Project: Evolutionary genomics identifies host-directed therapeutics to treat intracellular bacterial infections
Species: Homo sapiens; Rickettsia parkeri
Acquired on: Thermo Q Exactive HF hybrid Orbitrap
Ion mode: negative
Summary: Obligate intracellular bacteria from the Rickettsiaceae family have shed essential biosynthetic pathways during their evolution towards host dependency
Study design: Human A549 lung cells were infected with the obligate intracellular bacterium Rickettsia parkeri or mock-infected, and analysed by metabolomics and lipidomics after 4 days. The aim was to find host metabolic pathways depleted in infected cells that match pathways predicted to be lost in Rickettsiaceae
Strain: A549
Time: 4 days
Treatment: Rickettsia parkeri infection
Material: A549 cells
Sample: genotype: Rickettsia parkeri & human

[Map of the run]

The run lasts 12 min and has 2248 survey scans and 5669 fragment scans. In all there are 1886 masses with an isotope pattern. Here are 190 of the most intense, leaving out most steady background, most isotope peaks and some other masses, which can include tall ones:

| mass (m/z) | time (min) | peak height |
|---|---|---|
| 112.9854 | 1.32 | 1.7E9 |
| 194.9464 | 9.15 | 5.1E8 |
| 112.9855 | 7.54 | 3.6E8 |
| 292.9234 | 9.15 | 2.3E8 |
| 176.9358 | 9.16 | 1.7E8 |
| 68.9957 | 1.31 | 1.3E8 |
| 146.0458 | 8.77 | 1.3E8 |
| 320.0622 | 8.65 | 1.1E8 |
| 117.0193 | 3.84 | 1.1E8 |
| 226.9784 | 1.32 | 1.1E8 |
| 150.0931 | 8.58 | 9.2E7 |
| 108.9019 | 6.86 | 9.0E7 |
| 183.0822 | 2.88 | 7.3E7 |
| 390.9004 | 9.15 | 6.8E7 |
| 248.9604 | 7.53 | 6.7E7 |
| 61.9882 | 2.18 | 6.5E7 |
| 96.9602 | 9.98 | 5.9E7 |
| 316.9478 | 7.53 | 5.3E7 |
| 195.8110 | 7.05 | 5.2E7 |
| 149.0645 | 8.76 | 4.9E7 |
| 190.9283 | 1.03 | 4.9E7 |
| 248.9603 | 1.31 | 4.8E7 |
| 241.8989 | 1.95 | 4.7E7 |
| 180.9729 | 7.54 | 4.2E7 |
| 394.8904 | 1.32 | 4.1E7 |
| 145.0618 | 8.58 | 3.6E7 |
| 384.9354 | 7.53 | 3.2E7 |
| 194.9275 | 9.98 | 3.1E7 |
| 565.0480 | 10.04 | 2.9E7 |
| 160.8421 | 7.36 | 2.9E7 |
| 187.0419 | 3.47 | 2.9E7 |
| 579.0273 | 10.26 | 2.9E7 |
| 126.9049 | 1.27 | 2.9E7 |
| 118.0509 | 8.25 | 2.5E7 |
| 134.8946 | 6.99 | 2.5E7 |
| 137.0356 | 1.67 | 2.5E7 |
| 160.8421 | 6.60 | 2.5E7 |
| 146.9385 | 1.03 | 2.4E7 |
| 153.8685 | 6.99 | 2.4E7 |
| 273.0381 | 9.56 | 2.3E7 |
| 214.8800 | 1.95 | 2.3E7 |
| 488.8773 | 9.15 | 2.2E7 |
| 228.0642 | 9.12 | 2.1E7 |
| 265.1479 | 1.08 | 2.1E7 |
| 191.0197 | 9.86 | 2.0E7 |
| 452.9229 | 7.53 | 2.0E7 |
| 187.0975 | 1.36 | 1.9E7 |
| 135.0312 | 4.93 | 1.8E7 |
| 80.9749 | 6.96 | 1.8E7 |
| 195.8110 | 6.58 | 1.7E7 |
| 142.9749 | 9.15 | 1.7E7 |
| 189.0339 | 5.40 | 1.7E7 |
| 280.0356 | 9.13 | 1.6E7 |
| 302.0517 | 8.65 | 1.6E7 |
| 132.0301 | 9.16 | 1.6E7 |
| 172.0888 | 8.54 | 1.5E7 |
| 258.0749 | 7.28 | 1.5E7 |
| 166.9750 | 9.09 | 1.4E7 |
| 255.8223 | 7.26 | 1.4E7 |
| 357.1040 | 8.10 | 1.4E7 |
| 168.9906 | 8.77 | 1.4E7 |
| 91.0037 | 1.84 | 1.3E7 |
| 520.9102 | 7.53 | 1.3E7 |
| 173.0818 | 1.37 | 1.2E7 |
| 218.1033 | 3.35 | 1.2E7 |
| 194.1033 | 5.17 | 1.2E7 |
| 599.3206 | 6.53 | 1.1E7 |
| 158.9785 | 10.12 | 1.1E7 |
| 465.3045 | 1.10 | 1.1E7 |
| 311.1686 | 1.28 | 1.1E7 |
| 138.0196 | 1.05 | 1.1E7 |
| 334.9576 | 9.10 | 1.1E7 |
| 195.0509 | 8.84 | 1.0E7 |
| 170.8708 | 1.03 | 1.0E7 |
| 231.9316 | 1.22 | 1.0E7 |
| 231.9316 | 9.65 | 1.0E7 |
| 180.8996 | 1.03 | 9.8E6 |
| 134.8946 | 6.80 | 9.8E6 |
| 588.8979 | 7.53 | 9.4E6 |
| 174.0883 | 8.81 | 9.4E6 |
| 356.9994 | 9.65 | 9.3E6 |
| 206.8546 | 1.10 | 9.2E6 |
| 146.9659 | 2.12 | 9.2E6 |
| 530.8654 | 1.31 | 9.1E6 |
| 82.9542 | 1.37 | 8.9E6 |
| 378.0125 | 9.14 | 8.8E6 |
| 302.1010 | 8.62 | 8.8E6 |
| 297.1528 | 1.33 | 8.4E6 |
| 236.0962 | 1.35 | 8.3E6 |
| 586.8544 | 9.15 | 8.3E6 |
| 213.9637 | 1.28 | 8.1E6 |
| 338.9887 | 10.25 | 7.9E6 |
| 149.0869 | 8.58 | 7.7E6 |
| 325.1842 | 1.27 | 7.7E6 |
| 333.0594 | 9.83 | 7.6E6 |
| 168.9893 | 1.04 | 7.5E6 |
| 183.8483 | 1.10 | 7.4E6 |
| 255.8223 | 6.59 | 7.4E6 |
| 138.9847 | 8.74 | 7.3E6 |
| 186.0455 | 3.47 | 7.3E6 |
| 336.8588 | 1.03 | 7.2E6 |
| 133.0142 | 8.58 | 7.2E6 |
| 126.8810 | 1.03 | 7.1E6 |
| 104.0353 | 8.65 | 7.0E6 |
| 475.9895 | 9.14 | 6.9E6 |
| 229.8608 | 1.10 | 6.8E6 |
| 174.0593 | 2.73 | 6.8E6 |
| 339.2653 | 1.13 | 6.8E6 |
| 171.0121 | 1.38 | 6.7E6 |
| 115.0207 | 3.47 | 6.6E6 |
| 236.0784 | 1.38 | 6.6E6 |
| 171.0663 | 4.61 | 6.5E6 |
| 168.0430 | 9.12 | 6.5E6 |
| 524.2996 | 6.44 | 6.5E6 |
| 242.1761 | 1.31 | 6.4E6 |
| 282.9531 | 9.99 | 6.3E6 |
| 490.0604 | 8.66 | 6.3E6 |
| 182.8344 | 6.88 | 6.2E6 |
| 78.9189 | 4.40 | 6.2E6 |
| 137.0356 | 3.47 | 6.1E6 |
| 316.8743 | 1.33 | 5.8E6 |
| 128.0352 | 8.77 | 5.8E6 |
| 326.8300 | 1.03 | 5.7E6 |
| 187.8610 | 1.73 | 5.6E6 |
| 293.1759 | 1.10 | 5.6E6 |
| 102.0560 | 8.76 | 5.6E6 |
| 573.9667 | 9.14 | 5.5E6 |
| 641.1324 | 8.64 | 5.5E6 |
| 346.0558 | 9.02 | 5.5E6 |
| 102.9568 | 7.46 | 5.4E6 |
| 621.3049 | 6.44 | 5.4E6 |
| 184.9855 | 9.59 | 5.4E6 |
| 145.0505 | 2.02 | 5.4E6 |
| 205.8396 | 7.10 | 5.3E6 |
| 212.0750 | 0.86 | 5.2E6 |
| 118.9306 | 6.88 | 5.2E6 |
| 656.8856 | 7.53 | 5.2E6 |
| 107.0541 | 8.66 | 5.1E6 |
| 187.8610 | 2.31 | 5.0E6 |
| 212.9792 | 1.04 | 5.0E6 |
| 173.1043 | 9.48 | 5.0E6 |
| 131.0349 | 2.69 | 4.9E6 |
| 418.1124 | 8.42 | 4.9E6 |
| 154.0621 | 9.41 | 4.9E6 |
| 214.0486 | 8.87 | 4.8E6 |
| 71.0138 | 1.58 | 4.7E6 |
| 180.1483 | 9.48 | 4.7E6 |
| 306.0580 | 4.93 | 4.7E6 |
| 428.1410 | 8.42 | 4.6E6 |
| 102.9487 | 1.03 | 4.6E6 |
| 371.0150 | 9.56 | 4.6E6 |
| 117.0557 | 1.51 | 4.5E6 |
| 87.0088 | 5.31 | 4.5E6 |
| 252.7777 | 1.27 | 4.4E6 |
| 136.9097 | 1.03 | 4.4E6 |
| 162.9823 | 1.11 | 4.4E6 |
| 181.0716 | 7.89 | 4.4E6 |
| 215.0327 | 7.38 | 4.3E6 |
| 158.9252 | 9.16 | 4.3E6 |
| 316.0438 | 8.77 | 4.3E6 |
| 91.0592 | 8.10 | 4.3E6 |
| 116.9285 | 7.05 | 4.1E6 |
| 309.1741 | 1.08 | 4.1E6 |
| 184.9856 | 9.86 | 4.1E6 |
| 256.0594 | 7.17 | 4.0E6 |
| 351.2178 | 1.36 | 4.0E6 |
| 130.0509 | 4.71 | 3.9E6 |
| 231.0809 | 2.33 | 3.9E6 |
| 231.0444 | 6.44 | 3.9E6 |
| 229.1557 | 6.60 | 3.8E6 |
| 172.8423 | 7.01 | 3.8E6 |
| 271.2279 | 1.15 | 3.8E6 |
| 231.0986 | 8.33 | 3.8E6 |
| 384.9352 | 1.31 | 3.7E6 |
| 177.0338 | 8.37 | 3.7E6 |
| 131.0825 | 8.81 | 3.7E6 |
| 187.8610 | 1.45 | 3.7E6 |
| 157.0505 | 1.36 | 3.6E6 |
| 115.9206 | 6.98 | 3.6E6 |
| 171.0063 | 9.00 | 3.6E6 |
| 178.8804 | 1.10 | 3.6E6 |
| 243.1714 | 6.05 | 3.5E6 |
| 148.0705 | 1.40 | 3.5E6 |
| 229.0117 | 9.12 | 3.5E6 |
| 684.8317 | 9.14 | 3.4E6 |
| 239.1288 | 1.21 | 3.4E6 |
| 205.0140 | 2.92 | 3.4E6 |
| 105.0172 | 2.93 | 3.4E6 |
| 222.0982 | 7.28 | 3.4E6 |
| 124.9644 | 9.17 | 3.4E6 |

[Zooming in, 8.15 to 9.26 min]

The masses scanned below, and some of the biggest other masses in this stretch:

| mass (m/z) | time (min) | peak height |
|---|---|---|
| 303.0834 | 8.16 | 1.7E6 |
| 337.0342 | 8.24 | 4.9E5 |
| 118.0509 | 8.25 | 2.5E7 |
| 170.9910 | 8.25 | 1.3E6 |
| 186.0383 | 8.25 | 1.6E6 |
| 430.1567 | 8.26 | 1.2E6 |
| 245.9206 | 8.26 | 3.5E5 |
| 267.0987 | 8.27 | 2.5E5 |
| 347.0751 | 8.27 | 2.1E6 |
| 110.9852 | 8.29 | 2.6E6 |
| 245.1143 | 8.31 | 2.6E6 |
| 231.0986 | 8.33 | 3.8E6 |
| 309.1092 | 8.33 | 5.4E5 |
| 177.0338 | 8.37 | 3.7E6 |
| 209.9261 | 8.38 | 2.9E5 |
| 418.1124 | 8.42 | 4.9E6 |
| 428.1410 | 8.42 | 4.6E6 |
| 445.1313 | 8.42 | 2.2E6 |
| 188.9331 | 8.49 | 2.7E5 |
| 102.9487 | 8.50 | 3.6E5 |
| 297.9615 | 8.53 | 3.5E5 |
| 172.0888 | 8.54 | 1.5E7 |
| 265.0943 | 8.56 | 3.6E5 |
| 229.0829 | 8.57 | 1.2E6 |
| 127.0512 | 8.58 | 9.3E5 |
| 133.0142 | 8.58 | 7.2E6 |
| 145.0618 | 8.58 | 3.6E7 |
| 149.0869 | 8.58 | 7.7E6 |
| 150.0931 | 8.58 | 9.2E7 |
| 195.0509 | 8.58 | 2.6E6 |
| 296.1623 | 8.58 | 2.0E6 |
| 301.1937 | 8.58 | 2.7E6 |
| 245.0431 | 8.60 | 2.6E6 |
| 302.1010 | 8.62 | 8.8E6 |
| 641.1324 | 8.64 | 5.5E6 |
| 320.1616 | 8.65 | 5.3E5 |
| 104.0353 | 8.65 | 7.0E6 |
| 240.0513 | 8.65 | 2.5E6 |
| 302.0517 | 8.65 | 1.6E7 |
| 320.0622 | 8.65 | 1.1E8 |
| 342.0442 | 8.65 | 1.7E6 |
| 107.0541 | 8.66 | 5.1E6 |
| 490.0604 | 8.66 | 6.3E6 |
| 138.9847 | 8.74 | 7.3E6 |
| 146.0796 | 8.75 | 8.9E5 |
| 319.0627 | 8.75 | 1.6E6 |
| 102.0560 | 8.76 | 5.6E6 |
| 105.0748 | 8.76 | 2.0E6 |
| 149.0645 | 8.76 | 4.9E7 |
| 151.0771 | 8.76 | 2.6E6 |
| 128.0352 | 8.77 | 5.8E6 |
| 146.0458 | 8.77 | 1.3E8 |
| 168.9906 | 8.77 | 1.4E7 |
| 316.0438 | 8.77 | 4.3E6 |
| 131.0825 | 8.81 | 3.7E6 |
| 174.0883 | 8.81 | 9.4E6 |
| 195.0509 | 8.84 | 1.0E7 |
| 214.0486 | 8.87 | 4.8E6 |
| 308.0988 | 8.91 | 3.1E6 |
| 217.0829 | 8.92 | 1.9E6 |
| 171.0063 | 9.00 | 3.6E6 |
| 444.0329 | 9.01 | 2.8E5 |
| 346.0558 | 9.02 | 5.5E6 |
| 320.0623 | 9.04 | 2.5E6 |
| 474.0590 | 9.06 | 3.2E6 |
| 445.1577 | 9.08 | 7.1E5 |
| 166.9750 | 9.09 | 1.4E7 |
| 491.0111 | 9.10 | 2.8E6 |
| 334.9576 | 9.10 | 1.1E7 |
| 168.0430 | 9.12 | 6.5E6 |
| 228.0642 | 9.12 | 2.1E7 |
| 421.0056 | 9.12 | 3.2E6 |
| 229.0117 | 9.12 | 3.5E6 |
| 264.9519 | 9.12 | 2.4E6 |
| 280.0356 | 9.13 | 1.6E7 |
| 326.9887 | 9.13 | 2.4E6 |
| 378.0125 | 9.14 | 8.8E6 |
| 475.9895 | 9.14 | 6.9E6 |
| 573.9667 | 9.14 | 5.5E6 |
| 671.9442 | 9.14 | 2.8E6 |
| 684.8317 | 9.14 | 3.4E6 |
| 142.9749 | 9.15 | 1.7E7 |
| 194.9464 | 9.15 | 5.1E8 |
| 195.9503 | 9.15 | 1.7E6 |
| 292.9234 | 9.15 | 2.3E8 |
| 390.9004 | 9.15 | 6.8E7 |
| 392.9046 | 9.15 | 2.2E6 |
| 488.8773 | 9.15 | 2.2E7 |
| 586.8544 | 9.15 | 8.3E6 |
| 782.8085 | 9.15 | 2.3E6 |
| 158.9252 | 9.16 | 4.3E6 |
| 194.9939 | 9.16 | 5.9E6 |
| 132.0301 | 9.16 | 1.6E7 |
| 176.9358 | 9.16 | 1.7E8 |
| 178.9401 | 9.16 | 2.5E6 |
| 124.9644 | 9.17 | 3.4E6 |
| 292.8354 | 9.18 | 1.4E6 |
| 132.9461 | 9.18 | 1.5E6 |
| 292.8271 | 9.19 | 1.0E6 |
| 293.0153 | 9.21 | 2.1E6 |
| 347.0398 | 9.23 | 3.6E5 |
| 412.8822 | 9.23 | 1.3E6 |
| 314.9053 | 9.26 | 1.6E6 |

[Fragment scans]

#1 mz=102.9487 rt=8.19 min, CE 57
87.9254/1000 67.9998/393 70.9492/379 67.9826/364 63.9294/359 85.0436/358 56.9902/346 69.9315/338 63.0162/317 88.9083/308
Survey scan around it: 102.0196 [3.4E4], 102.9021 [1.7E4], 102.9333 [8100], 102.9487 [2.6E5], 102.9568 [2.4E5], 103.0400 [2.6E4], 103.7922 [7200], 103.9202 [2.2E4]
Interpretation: Reads as inorganic or metal-containing ion. Estimated probability 0.65. The spectrum may be mixed.

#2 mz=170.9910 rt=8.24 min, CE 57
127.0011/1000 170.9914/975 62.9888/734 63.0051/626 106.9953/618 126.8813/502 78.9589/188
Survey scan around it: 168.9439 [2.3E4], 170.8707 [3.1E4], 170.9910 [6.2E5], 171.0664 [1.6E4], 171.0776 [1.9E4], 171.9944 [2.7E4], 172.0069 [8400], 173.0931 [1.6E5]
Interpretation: Likely formula C4H3F3O4 ([M-H]-, ion C4H2F3O4-). Estimated probability 0.90. Likely class: Carboxylic acids and derivatives.
Fragment ions: 170.9914 C4H2F3O4- (precursor) | 127.0011 C3H2F3O2- loss of CO2 | 106.9953 C3HF2O2- loss of CHFO2 | 63.0051 C2HF2- loss of C2HFO4 | 62.9888 CFO2- loss of C3H2F2O2
Possible structures for C4H3F3O4 [M-H]- (probability): 2-(trifluoromethyl)propanedioic acid, O=C(O)C(C(=O)O)C(F)(F)F, p=0.24 | 2,2,3-trifluorobutanedioic acid, O=C(O)C(F)C(F)(F)C(=O)O, p=0.23 | something else, p=0.53

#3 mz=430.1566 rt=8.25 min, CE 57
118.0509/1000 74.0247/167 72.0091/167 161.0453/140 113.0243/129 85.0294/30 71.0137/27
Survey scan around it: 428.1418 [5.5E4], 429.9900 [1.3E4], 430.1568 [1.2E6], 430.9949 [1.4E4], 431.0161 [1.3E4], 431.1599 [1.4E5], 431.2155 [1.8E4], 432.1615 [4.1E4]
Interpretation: Ion formula probably C15H28NO13-. Estimated probability 0.50.
Fragment ions: 161.0453 C6H9O5- | 118.0509 C4H8NO3- | 113.0243 C5H5O3- | 74.0247 C2H4NO2- | 72.0091 C2H2NO2-

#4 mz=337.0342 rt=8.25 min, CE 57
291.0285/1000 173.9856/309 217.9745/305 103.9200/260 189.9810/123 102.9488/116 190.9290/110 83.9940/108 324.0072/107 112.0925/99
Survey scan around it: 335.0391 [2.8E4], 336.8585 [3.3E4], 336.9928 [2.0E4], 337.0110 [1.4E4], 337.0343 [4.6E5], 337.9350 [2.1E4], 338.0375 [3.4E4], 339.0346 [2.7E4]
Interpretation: Reads as inorganic or metal-containing ion. Estimated probability 0.80.

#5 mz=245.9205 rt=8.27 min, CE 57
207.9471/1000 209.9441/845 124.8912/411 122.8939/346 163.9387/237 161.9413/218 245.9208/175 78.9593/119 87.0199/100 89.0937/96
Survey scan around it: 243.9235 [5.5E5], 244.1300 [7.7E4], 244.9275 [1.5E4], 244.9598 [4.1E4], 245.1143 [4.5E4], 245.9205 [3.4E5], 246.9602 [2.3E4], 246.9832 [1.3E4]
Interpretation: Reads as inorganic or metal-containing ion. Estimated probability 0.80.

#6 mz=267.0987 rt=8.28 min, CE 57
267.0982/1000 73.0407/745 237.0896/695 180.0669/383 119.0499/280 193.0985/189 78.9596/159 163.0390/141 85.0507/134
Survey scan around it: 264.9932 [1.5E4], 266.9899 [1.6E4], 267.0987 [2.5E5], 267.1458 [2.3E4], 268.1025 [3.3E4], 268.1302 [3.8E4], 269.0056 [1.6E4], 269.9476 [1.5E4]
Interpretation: Putatively Ser-Tyr (C12H16N2O5, [M-H]-): NC(CO)C(=O)NC(Cc1ccc(O)cc1)C(=O)O. Class: Carboxylic acids and derivatives.
Fragment ions: 267.0982 C12H15N2O5- (precursor) | 193.0985 C10H13N2O2- loss of C2H2O3 | 180.0669 C9H10NO3- loss of C3H5NO2 | 163.0390 C9H7O3- loss of C3H8N2O2 | 119.0499 C8H7O- loss of C4H8N2O4 | 73.0407 C2H5N2O- loss of C10H10O4

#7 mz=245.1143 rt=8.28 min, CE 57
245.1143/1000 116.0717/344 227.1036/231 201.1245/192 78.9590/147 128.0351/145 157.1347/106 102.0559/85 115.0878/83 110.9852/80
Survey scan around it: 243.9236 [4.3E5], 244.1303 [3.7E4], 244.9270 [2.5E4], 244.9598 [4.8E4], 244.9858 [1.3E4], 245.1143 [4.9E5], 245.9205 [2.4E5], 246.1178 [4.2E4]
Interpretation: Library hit: Val-Glu; C10H18N2O5; [M-H]-; C(=O)(O)CCC(NC(=O)C(N)C(C)C)C(=O)O. Compound class: Carboxylic acids and derivatives.
Fragment ions: 245.1143 C10H17N2O5- (precursor) | 227.1036 C10H15N2O4- loss of H2O | 201.1245 C9H17N2O3- loss of CO2 | 157.1347 C8H17N2O- loss of C2O4 | 128.0351 C5H6NO3- loss of C5H11NO2 | 116.0717 C5H10NO2- loss of C5H7NO3 | 115.0878 C5H11N2O- loss of C5H6O4 | 102.0559 C4H8NO2- loss of C6H9NO3

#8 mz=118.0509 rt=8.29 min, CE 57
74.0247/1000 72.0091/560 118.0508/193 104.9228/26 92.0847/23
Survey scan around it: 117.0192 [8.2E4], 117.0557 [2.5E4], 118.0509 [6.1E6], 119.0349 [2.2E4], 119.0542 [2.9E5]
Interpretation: Likely formula C4H9NO3 ([M-H]-, ion C4H8NO3-). Estimated probability 0.98. Likely class: Carboxylic acids and derivatives.
Fragment ions: 118.0508 C4H8NO3- (precursor) | 74.0247 C2H4NO2- loss of C2H4O | 72.0091 C2H2NO2- loss of C2H6O
Possible structures for C4H9NO3 [M-H]- (probability): threonine, CC(O)C(N)C(=O)O, p=0.38 | 2,3-dihydroxybutanamide, CC(O)C(O)C(N)=O, p=0.28 | O-methylserine, COCC(N)C(=O)O, p=0.14 | something else, p=0.20

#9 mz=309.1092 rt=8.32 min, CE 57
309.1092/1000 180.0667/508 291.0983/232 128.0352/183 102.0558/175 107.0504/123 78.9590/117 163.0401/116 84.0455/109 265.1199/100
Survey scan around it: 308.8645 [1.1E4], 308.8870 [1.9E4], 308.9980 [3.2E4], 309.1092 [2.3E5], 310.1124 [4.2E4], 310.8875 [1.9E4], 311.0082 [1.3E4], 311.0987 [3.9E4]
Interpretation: The ion is C14H17N2O6-. Estimated probability 1.00. Likely class: Carboxylic acids and derivatives.
Fragment ions: 309.1092 C14H17N2O6- (precursor) | 291.0983 C14H15N2O5- loss of H2O | 265.1199 C13H17N2O4- loss of CO2 | 180.0667 C9H10NO3- loss of C5H7NO3 | 163.0401 C9H7O3- loss of C5H10N2O3 | 128.0352 C5H6NO3- loss of C9H11NO3 | 107.0504 C7H7O- | 102.0558 C4H8NO2- | 84.0455 C4H6NO-

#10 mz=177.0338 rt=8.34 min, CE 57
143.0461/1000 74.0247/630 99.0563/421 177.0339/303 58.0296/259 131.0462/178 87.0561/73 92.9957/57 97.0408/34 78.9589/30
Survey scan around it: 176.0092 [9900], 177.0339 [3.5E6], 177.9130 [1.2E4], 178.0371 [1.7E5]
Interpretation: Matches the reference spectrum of Cys-gly. Formula C5H10N2O3S, ion [M-H]-, structure NC(CS)C(O)=NCC(=O)O. A positional isomer or stereoisomer could give the same spectrum. Class: Organic acids and derivatives / Carboxylic acids and derivatives.
Fragment ions: 177.0339 C5H9N2O3S- (precursor) | 143.0461 C5H7N2O3- loss of H2S | 131.0462 C4H7N2O3- loss of CH2S | 99.0563 C4H7N2O- loss of CH2O2S | 74.0247 C2H4NO2- glycinate | 58.0296 C2H4NO- loss of C3H5NO2S

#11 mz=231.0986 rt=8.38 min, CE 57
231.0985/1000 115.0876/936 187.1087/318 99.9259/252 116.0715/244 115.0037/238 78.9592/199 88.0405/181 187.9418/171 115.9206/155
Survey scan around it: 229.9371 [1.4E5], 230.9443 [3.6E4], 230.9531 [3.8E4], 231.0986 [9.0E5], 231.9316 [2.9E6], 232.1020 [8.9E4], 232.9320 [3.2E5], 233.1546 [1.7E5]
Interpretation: The ion is C9H15N2O5-. Estimated probability 1.00. Likely class: Carboxylic acids and derivatives.
Fragment ions: 231.0985 C9H15N2O5- (precursor) | 187.1087 C8H15N2O3- loss of CO2 | 116.0715 C5H10NO2- loss of C4H5NO3 | 115.0876 C5H11N2O- loss of C4H4O4 | 115.0037 C4H3O4- loss of C5H12N2O | 88.0405 C3H6NO2- loss of C6H9NO3

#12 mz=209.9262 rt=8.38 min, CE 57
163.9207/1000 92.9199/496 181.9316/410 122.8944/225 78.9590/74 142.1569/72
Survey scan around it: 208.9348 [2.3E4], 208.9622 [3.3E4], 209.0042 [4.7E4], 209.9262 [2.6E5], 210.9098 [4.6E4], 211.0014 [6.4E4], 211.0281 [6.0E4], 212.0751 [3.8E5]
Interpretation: Reads as inorganic or metal-containing ion. Estimated probability 0.65.

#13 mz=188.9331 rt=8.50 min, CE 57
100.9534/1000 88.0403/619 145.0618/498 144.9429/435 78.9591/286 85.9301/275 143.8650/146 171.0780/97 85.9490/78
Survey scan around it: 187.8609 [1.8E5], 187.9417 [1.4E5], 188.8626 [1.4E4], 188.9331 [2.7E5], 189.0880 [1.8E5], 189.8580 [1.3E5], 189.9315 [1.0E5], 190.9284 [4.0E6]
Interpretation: Reads as inorganic or metal-containing ion. Estimated probability 0.80.

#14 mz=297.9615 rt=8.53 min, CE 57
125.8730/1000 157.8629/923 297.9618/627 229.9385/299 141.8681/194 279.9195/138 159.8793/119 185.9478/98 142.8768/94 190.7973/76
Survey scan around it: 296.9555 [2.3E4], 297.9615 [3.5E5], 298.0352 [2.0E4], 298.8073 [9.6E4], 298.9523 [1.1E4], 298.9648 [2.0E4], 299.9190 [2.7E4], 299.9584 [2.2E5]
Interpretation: Reads as inorganic or metal-containing ion. Estimated probability 0.65.

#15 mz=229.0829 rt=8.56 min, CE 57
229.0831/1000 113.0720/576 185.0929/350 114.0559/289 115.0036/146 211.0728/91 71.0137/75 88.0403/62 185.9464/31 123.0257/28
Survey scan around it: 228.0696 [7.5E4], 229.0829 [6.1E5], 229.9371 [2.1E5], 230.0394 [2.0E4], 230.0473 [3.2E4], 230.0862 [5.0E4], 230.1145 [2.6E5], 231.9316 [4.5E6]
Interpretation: The ion is C9H13N2O5-. Estimated probability 1.00.
Fragment ions: 229.0831 C9H13N2O5- (precursor) | 211.0728 C9H11N2O4- loss of H2O | 185.0929 C8H13N2O3- loss of CO2 | 115.0036 C4H3O4- loss of C5H10N2O | 114.0559 C5H8NO2- loss of C4H5NO3 | 113.0720 C5H9N2O- loss of C4H4O4 | 88.0403 C3H6NO2- loss of C6H7NO3 | 71.0137 C3H3O2- loss of C6H10N2O3

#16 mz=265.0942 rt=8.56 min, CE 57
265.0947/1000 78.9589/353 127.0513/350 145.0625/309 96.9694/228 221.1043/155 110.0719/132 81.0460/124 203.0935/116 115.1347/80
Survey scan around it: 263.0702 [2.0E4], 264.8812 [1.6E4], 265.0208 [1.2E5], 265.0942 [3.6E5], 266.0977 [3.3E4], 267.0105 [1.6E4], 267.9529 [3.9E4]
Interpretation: Ion formula probably C11H13N4O4-. Estimated probability 0.76. Likely class: Carboxylic acids and derivatives.
Fragment ions: 265.0947 C11H13N4O4- (precursor) | 221.1043 C10H13N4O2- loss of CO2 | 203.0935 C10H11N4O- loss of CH2O3 | 145.0625 C5H9N2O3- loss of C6H4N2O | 127.0513 C5H7N2O2- loss of C6H6N2O2 | 110.0719 C5H8N3- loss of C6H5NO4 | 81.0460 C4H5N2- loss of C7H8N2O4
Possible structures for C11H14N4O4 [M-H]- (probability): O=C1CCC(C(=O)NC(Cc2cnc[nH]2)C(=O)O)N1, p=0.10 | NC(=O)CCC(NC(=O)Cc1ncccn1)C(=O)O (in silico), p=0.03 | 5-amino-5-oxo-2-(pyridin-3-ylcarbamoylamino)pentanoic acid, NC(=O)CCC(NC(=O)Nc1cccnc1)C(=O)O, p=0.03 | something else, p=0.84

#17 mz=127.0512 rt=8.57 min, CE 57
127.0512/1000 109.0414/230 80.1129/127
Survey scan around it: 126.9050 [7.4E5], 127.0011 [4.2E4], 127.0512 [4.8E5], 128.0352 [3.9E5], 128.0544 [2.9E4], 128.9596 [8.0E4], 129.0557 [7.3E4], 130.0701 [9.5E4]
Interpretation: The ion is C5H7N2O2-. This ion alone may not settle the call. Estimated probability 0.95.
Fragment ions: 127.0512 C5H7N2O2- (precursor) | 109.0414 C5H5N2O- loss of H2O

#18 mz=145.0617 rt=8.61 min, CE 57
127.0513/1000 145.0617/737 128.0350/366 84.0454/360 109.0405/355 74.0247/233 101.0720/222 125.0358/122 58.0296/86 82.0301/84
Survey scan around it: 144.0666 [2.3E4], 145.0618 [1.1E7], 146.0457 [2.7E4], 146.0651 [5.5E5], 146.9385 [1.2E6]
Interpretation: C5H10N2O3, seen as [M-H]-. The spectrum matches Glutamine, N=C(O)CCC(N)C(=O)O (MSI level 2). The spectrum does not separate it from Ala-gly (CC(N)C(=O)NCC(=O)O). Belongs to Organic acids and derivatives / Carboxylic acids and derivatives.
Fragment ions: 145.0617 C5H9N2O3- (precursor) | 128.0350 C5H6NO3- loss of NH3 | 127.0513 C5H7N2O2- loss of H2O | 109.0405 C5H5N2O- loss of 2 H2O | 101.0720 C4H9N2O- loss of CO2 | 84.0454 C4H6NO- loss of CH3NO2 | 74.0247 C2H4NO2- loss of C3H5NO | 58.0296 C2H4NO- loss of C3H5NO2

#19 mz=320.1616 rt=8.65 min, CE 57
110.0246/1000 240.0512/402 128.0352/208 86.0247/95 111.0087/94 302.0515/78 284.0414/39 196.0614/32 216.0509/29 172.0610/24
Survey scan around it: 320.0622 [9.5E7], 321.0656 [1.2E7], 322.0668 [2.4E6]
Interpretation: Unassigned. The spectrum may be mixed.

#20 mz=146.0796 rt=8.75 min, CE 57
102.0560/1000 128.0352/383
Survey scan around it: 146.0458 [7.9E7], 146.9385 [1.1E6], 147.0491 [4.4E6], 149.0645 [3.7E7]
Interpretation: No annotation. The spectrum may be mixed.

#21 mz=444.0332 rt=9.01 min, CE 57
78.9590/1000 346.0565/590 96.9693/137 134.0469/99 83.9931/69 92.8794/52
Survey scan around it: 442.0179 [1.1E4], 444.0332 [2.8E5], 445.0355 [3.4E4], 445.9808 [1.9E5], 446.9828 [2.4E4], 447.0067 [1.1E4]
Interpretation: Likely formula C10H17N5O11P2 ([M-H]-, ion C10H16N5O11P2-). Estimated probability 0.72.
Fragment ions: 346.0565 C10H13N5O7P- loss of H3PO4 | 134.0469 C5H4N5- | 96.9693 H2O4P- | 78.9590 O3P-
Possible structures for C10H17N5O11P2 [M-H]- (probability): Nc1ncnc2c1NC(O)N2C1OC(COP(=O)(O)OP(=O)(O)O)C(O)C1O, p=0.12 | NC1=NC(OP(=O)(O)O)c2ncn(C3OC(COP(=O)(O)O)C(O)C3O)c2N1 (in silico), p=0.09 | N=C1Nc2c(ncn2C2OC(COP(=O)(O)OP(=O)(O)O)C(O)C2O)C(O)N1, p=0.08 | something else, p=0.71

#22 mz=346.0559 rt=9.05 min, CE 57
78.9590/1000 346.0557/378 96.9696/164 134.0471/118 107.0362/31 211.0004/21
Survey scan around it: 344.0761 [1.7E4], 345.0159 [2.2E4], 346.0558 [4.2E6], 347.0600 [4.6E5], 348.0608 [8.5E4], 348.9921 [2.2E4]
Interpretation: [M-H]-, C10H14N5O7P, O=P(O)(O)OCC1OC(n2cnc3c(N)ncnc32)C(O)C1O, adenosine 5'-monophosphate [level 2] Alternative with the same formula: 3'-AMP (Nc1ncnc2c1ncn2C1OC(CO)C(OP(=O)(O)O)C1O). Belongs to Purine nucleotides.
Fragment ions: 346.0557 C10H13N5O7P- (precursor) | 134.0471 C5H4N5- | 107.0362 C4H3N4- | 96.9696 H2O4P- | 78.9590 O3P-

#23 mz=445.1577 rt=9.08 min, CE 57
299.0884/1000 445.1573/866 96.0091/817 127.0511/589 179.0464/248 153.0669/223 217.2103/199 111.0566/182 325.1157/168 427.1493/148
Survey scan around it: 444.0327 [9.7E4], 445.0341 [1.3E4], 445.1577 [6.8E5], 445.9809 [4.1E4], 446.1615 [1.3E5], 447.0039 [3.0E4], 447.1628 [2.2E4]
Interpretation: Reads as metal adduct ion. Estimated probability 0.53.

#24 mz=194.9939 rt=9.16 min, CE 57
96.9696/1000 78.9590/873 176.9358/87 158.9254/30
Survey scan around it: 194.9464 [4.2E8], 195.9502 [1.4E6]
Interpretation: Reads as inorganic or metal-containing ion. Estimated probability 0.80. The spectrum may be mixed.

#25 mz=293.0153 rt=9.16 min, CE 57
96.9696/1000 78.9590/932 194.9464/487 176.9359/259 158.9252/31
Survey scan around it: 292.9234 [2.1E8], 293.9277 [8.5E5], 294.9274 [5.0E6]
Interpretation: Reads as inorganic or metal-containing ion. Estimated probability 0.80.

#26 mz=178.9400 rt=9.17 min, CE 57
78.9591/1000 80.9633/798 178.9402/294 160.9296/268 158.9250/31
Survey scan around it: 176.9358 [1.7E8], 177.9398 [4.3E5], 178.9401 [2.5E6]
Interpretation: Reads as inorganic or metal-containing ion. Estimated probability 0.80.

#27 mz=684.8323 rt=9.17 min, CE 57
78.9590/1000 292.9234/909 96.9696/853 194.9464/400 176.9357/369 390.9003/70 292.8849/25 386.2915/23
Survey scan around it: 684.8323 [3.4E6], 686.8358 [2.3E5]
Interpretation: Reads as inorganic or metal-containing ion. Estimated probability 0.80.

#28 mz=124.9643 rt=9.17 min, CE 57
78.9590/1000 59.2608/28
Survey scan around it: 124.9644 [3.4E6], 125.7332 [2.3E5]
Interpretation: Ion formula probably CH2O5P-. This ion alone may not settle the call. Estimated probability 0.68.
Fragment ions: 78.9590 O3P- loss of CH2O2

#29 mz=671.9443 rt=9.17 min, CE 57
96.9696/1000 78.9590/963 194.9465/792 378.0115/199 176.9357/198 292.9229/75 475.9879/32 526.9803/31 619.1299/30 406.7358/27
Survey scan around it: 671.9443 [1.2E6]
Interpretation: Reads as inorganic or metal-containing ion. Estimated probability 0.80.

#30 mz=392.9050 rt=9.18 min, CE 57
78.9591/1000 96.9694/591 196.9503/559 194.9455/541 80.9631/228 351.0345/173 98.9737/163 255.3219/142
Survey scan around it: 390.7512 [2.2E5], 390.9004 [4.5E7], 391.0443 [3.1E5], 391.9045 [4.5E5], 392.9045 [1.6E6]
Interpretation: Reads as inorganic or metal-containing ion. Estimated probability 0.80.

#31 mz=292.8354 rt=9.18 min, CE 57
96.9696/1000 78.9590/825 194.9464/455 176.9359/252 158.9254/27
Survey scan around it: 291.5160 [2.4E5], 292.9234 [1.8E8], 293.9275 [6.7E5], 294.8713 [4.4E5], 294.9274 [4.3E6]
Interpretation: Reads as inorganic or metal-containing ion. Estimated probability 0.65. The spectrum may be mixed.

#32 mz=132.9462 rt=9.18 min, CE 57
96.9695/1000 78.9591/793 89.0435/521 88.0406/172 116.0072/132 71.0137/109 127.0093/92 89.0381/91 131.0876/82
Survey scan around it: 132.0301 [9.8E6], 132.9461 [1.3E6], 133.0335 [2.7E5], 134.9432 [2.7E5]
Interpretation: Reads as inorganic or metal-containing ion. Estimated probability 0.80.

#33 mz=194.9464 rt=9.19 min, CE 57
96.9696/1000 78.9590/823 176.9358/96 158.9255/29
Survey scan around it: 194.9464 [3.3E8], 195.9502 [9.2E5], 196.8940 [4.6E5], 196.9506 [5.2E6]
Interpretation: Reads as inorganic or metal-containing ion. Estimated probability 0.80.

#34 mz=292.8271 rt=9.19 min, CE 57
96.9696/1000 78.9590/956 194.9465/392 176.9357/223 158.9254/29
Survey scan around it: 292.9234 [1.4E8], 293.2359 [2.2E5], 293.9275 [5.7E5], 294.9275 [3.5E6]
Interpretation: Reads as inorganic or metal-containing ion. Estimated probability 0.80. The spectrum may be mixed.

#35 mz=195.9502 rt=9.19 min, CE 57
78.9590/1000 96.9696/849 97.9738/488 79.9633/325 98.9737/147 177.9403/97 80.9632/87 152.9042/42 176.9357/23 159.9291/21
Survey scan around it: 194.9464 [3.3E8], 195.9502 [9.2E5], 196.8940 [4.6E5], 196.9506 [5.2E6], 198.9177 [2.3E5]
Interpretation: Reads as inorganic or metal-containing ion. Estimated probability 0.80.

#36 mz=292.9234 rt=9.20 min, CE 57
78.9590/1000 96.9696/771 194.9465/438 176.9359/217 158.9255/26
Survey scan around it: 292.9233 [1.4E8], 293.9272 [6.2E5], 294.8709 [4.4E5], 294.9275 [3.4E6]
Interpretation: Reads as inorganic or metal-containing ion. Estimated probability 0.80.

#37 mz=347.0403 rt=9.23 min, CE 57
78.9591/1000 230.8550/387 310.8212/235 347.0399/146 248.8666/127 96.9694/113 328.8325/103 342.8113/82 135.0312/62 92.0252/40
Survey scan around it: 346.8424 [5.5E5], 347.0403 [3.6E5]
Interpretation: [M-H]- of C10H13N4O8P; best candidate, uncertain: Inosine-5'-monophosphate, O=c1nc[nH]c2c1ncn2C1OC(COP(=O)(O)O)C(O)C1O. Estimated probability 0.63. Likely class: Purine nucleotides. The spectrum may be mixed.
Fragment ions: 347.0399 C10H12N4O8P- (precursor) | 135.0312 C5H3N4O- | 96.9694 H2O4P- | 78.9591 O3P-
Possible structures for C10H13N4O8P [M-H]- (probability): Inosine-5'-monophosphate, O=c1nc[nH]c2c1ncn2C1OC(COP(=O)(O)O)C(O)C1O, p=0.63 | O=P(O)(O)OCC1OC(Oc2ncnc3nc[nH]c23)C(O)C1O, p=0.03 | something else, p=0.34

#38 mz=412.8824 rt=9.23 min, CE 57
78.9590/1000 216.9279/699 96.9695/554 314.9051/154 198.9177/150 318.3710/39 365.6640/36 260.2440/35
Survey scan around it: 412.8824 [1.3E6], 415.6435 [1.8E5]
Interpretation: Reads as inorganic or metal-containing ion. Estimated probability 0.80.

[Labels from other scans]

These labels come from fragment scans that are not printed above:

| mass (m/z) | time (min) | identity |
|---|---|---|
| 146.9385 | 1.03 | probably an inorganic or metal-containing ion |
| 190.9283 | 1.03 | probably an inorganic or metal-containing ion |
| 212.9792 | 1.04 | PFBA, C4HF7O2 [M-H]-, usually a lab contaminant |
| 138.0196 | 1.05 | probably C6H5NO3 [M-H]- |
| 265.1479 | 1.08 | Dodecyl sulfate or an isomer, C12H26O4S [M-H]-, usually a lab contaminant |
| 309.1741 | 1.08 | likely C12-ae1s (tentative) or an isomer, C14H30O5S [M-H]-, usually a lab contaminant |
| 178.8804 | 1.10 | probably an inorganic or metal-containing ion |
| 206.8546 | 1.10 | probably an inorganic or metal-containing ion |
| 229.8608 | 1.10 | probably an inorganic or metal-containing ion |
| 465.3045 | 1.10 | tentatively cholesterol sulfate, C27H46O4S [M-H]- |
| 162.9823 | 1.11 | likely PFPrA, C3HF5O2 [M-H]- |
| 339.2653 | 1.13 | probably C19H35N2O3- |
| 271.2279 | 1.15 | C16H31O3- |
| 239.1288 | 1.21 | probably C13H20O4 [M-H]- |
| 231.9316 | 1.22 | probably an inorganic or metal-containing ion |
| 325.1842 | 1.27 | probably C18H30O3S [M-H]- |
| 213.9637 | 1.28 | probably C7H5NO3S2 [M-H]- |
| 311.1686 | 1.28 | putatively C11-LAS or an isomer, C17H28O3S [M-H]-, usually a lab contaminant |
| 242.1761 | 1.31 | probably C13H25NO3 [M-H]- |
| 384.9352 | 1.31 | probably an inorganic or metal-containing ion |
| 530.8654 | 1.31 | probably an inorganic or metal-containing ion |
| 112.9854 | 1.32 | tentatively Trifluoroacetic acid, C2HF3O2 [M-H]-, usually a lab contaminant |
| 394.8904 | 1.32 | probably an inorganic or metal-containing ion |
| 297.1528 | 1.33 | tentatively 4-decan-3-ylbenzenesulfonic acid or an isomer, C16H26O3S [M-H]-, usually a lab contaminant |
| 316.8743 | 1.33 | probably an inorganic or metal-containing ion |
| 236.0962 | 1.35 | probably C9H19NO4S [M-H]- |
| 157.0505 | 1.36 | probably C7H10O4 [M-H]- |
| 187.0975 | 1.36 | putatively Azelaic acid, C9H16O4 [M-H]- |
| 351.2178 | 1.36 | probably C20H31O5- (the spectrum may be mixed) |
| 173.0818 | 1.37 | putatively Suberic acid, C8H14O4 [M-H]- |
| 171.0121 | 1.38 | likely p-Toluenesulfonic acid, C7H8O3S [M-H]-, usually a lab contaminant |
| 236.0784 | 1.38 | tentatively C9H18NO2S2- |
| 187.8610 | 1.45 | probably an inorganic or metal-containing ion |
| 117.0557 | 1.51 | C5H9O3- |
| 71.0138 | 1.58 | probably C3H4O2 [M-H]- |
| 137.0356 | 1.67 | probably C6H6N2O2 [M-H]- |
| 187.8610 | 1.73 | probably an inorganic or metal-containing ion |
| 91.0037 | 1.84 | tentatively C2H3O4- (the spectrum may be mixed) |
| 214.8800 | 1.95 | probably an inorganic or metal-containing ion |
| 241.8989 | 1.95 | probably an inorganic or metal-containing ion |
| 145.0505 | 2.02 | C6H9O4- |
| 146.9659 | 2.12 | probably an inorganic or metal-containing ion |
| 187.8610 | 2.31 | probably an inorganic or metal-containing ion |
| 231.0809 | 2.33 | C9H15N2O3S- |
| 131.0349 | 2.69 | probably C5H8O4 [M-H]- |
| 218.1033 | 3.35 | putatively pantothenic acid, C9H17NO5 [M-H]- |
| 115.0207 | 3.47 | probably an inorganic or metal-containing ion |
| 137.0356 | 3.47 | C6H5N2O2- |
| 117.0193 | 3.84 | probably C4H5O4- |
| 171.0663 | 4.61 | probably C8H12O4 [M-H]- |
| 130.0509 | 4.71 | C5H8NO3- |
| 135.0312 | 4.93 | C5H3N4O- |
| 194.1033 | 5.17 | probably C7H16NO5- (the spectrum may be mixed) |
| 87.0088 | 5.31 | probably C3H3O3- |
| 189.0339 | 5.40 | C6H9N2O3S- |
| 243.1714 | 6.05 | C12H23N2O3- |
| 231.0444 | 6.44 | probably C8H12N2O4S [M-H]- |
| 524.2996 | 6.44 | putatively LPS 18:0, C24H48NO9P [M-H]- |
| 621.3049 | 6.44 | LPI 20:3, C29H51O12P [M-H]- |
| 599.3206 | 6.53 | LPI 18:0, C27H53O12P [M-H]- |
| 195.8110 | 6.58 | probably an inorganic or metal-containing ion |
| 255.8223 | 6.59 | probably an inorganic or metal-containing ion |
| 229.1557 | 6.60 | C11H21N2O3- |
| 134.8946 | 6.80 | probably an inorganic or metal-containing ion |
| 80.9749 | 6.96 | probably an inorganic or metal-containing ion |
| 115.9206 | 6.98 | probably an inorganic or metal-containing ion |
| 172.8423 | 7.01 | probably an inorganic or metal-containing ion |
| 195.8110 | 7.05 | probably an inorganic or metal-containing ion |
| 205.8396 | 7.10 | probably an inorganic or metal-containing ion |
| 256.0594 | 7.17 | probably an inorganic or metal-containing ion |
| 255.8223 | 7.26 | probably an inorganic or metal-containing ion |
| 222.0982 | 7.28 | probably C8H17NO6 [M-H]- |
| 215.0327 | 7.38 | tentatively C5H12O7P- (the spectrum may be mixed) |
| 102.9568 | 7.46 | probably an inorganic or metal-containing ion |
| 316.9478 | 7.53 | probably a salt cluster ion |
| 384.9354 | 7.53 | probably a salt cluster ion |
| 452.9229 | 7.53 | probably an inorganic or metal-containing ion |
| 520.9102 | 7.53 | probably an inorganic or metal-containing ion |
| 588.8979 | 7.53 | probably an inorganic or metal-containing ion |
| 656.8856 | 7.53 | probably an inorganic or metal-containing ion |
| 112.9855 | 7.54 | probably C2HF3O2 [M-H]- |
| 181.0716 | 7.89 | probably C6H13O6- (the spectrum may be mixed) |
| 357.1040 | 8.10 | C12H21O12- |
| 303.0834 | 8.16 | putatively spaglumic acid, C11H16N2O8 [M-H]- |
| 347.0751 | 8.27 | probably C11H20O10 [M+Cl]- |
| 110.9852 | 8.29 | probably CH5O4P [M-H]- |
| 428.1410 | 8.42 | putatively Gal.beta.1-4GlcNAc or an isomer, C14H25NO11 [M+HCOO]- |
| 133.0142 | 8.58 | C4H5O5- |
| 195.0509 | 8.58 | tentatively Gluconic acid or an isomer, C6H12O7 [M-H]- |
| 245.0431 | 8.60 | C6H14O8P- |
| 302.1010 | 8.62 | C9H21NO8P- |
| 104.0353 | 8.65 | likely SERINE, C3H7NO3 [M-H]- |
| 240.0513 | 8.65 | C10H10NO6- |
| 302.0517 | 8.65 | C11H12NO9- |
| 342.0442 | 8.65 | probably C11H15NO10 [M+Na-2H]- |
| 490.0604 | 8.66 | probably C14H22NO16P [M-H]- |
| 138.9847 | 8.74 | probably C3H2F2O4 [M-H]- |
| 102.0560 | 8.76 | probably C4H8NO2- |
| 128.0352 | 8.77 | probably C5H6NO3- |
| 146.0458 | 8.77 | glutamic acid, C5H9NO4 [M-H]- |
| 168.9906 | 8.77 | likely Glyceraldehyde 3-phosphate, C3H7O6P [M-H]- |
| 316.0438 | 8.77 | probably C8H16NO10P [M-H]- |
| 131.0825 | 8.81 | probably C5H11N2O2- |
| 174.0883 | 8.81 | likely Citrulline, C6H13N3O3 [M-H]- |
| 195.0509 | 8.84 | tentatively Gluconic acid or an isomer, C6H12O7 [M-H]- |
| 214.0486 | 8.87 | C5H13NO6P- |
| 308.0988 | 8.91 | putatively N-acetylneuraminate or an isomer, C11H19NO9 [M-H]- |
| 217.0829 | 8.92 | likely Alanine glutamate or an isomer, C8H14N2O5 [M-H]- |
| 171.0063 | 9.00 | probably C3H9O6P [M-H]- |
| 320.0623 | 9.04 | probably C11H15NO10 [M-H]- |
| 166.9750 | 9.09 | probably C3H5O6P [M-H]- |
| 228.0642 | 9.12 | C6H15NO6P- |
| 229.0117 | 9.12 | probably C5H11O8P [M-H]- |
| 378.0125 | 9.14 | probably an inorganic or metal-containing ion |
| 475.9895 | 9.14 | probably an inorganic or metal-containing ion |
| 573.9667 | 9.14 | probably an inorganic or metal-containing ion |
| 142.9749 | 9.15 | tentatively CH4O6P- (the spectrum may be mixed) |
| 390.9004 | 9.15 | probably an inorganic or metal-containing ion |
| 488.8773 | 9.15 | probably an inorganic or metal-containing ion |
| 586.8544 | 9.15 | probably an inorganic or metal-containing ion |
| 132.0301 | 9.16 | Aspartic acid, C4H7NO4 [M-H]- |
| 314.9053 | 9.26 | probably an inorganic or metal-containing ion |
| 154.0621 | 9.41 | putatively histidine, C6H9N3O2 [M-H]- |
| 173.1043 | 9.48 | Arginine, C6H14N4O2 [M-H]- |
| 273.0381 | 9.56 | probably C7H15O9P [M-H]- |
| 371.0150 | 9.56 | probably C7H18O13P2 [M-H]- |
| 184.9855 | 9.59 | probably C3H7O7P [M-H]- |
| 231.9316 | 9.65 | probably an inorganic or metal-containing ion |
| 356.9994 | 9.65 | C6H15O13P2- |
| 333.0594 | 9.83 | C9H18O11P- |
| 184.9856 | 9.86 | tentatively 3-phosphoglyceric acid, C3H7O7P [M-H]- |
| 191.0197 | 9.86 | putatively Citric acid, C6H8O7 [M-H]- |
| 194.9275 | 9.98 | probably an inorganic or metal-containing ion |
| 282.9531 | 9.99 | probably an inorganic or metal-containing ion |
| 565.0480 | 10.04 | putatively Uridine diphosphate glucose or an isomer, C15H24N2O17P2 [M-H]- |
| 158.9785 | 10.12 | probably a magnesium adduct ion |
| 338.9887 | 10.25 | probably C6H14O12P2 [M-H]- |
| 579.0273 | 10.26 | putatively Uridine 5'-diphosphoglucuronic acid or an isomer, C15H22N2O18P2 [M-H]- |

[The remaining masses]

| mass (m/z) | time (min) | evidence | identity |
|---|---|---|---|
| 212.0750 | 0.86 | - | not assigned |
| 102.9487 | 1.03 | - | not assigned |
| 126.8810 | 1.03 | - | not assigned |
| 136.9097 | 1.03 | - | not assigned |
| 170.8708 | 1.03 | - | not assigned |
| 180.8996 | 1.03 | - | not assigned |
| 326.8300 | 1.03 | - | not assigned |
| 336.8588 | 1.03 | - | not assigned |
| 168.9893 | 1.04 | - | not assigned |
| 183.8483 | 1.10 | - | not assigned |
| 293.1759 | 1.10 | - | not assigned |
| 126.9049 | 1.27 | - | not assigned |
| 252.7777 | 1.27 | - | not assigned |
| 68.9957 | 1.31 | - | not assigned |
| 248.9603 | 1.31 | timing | probably [2M+Na-2H]- of the molecule that gives 112.9854 (tentatively Trifluoroacetic acid), usually a lab contaminant |
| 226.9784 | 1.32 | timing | probably [2M-H]- of the molecule that gives 112.9854 (tentatively Trifluoroacetic acid), usually a lab contaminant |
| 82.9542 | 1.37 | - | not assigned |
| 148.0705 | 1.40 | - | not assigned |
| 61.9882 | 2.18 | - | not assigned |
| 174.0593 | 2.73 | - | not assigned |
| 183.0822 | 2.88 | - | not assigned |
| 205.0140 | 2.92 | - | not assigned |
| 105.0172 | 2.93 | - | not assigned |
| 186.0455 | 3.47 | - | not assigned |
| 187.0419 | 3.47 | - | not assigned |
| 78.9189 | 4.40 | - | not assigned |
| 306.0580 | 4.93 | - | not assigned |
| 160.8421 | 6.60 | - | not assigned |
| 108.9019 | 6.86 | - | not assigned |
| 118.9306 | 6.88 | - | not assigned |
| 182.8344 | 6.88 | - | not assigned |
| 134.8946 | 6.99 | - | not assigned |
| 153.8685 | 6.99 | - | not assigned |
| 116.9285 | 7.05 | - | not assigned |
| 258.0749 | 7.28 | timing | probably [M+Cl]- of the molecule that gives 222.0982 (C8H17NO6) |
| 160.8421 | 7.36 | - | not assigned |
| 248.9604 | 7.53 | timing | probably [2M+Na-2H]- of the molecule that gives 112.9855 (C2HF3O2) |
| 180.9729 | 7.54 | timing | probably [M-H+HCOONa]- of the molecule that gives 112.9855 (C2HF3O2) |
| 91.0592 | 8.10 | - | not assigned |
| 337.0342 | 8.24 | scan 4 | probably an inorganic or metal-containing ion |
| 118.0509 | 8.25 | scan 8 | probably C4H9NO3 [M-H]- |
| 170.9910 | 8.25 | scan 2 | probably C4H3F3O4 [M-H]- |
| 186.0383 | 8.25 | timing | probably [M-H+HCOONa]- of the molecule that gives 118.0509 (C4H9NO3) |
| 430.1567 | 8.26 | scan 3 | tentatively C15H28NO13- |
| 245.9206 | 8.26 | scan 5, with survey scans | probably an isotope peak of 243.9236 |
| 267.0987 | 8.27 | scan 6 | putatively Ser-Tyr, C12H16N2O5 [M-H]- |
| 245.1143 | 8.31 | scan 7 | putatively Val-Glu, C10H18N2O5 [M-H]- |
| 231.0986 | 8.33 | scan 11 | C9H15N2O5- |
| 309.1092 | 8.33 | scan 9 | C14H17N2O6- |
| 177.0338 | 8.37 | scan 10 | putatively Cys-gly, C5H10N2O3S [M-H]- |
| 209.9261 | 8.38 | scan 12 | probably an inorganic or metal-containing ion |
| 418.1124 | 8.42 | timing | probably [M+Cl]- of the molecule that gives 428.1410 (putatively Gal.beta.1-4GlcNAc or an isomer) |
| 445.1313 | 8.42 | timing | probably [M+NO3]- of the molecule that gives 428.1410 (putatively Gal.beta.1-4GlcNAc or an isomer) |
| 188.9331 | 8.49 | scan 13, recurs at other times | probably an inorganic or metal-containing ion (perhaps background, or a peak's tail) |
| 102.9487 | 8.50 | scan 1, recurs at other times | probably an inorganic or metal-containing ion (perhaps background, or a peak's tail) |
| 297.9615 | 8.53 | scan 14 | probably an inorganic or metal-containing ion |
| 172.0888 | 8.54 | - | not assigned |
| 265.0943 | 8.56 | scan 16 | tentatively C11H13N4O4- |
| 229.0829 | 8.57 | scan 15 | C9H13N2O5- |
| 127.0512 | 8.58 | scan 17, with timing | probably [M-H-H2O]- of the molecule that gives 145.0618 (putatively Glutamine or an isomer) |
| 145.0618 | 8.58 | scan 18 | putatively Glutamine or an isomer, C5H10N2O3 [M-H]- |
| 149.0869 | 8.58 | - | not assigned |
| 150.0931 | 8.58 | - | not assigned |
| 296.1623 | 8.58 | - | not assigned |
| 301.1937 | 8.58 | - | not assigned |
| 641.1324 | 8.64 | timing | probably [2M-H]- of the molecule that gives 342.0442 (C11H15NO10) |
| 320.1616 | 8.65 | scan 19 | not assigned |
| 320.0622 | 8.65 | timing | probably [M-H]- of the molecule that gives 342.0442 (C11H15NO10) |
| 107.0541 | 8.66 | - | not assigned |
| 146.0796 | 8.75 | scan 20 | not assigned |
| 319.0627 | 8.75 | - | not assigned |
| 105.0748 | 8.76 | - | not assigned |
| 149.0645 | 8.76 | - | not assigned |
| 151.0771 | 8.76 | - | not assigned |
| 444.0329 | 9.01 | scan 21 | probably C10H17N5O11P2 [M-H]- |
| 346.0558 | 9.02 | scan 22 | putatively adenosine 5'-monophosphate or an isomer, C10H14N5O7P [M-H]- |
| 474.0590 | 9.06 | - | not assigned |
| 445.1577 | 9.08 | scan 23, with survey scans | probably an isotope peak of 444.8196 |
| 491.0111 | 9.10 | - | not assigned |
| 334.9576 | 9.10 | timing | probably [2M-H]- of the molecule that gives 166.9750 (C3H5O6P) |
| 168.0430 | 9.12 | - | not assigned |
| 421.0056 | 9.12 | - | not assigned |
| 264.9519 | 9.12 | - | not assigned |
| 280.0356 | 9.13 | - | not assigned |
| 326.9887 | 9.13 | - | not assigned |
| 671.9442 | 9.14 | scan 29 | probably an inorganic or metal-containing ion |
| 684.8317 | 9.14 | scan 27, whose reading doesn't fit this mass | not assigned |
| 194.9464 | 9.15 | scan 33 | probably an inorganic or metal-containing ion |
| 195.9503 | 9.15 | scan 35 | probably an inorganic or metal-containing ion |
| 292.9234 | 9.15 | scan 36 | probably an inorganic or metal-containing ion |
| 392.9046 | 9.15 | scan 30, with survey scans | probably an isotope peak of 390.9004 |
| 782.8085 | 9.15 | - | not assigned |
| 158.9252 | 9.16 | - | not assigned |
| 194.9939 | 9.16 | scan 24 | probably an inorganic or metal-containing ion |
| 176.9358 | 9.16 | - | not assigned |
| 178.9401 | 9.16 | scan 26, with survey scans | probably an isotope peak of 176.9358 |
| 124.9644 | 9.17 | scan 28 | tentatively CH2O5P- |
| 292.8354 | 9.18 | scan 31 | probably an inorganic or metal-containing ion |
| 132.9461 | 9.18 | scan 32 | probably an inorganic or metal-containing ion |
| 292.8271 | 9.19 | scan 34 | probably an inorganic or metal-containing ion |
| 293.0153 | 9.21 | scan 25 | probably an inorganic or metal-containing ion |
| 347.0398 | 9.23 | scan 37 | tentatively Inosine-5'-monophosphate, C10H13N4O8P [M-H]- (the spectrum may be mixed) |
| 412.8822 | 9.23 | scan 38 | probably an inorganic or metal-containing ion |
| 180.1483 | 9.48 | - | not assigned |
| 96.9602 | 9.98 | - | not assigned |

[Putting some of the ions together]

- At 1.32 min, 3 masses probably come from one molecule, tentatively Trifluoroacetic acid (C2HF3O2), usually a lab contaminant: 112.9854 [M-H]-, 226.9784 [2M-H]- and 248.9603 [2M+Na-2H]-.
- At 7.28 min, 2 masses probably come from one molecule, C8H17NO6: 222.0982 [M-H]- and 258.0749 [M+Cl]-.
- At 7.54 min, 3 masses probably come from one molecule, C2HF3O2: 112.9855 [M-H]-, 180.9729 [M-H+HCOONa]- and 248.9604 [2M+Na-2H]-.
- At 8.25 min, 2 masses probably come from one molecule, C4H9NO3: 118.0509 [M-H]- and 186.0383 [M-H+HCOONa]-.
- At 8.42 min, 3 masses probably come from one molecule, putatively Gal.beta.1-4GlcNAc or an isomer (C14H25NO11): 428.1410 [M+HCOO]-, 418.1124 [M+Cl]- and 445.1313 [M+NO3]-.
- At 8.58 min, 2 masses probably come from one molecule, putatively Glutamine or an isomer (C5H10N2O3): 145.0618 [M-H]- and 127.0512 [M-H-H2O]-.
- At 8.65 min, 3 masses probably come from one molecule, C11H15NO10: 342.0442 [M+Na-2H]-, 320.0622 [M-H]- and 641.1324 [2M-H]-.
- At 9.09 min, 2 masses probably come from one molecule, C3H5O6P: 166.9750 [M-H]- and 334.9576 [2M-H]-.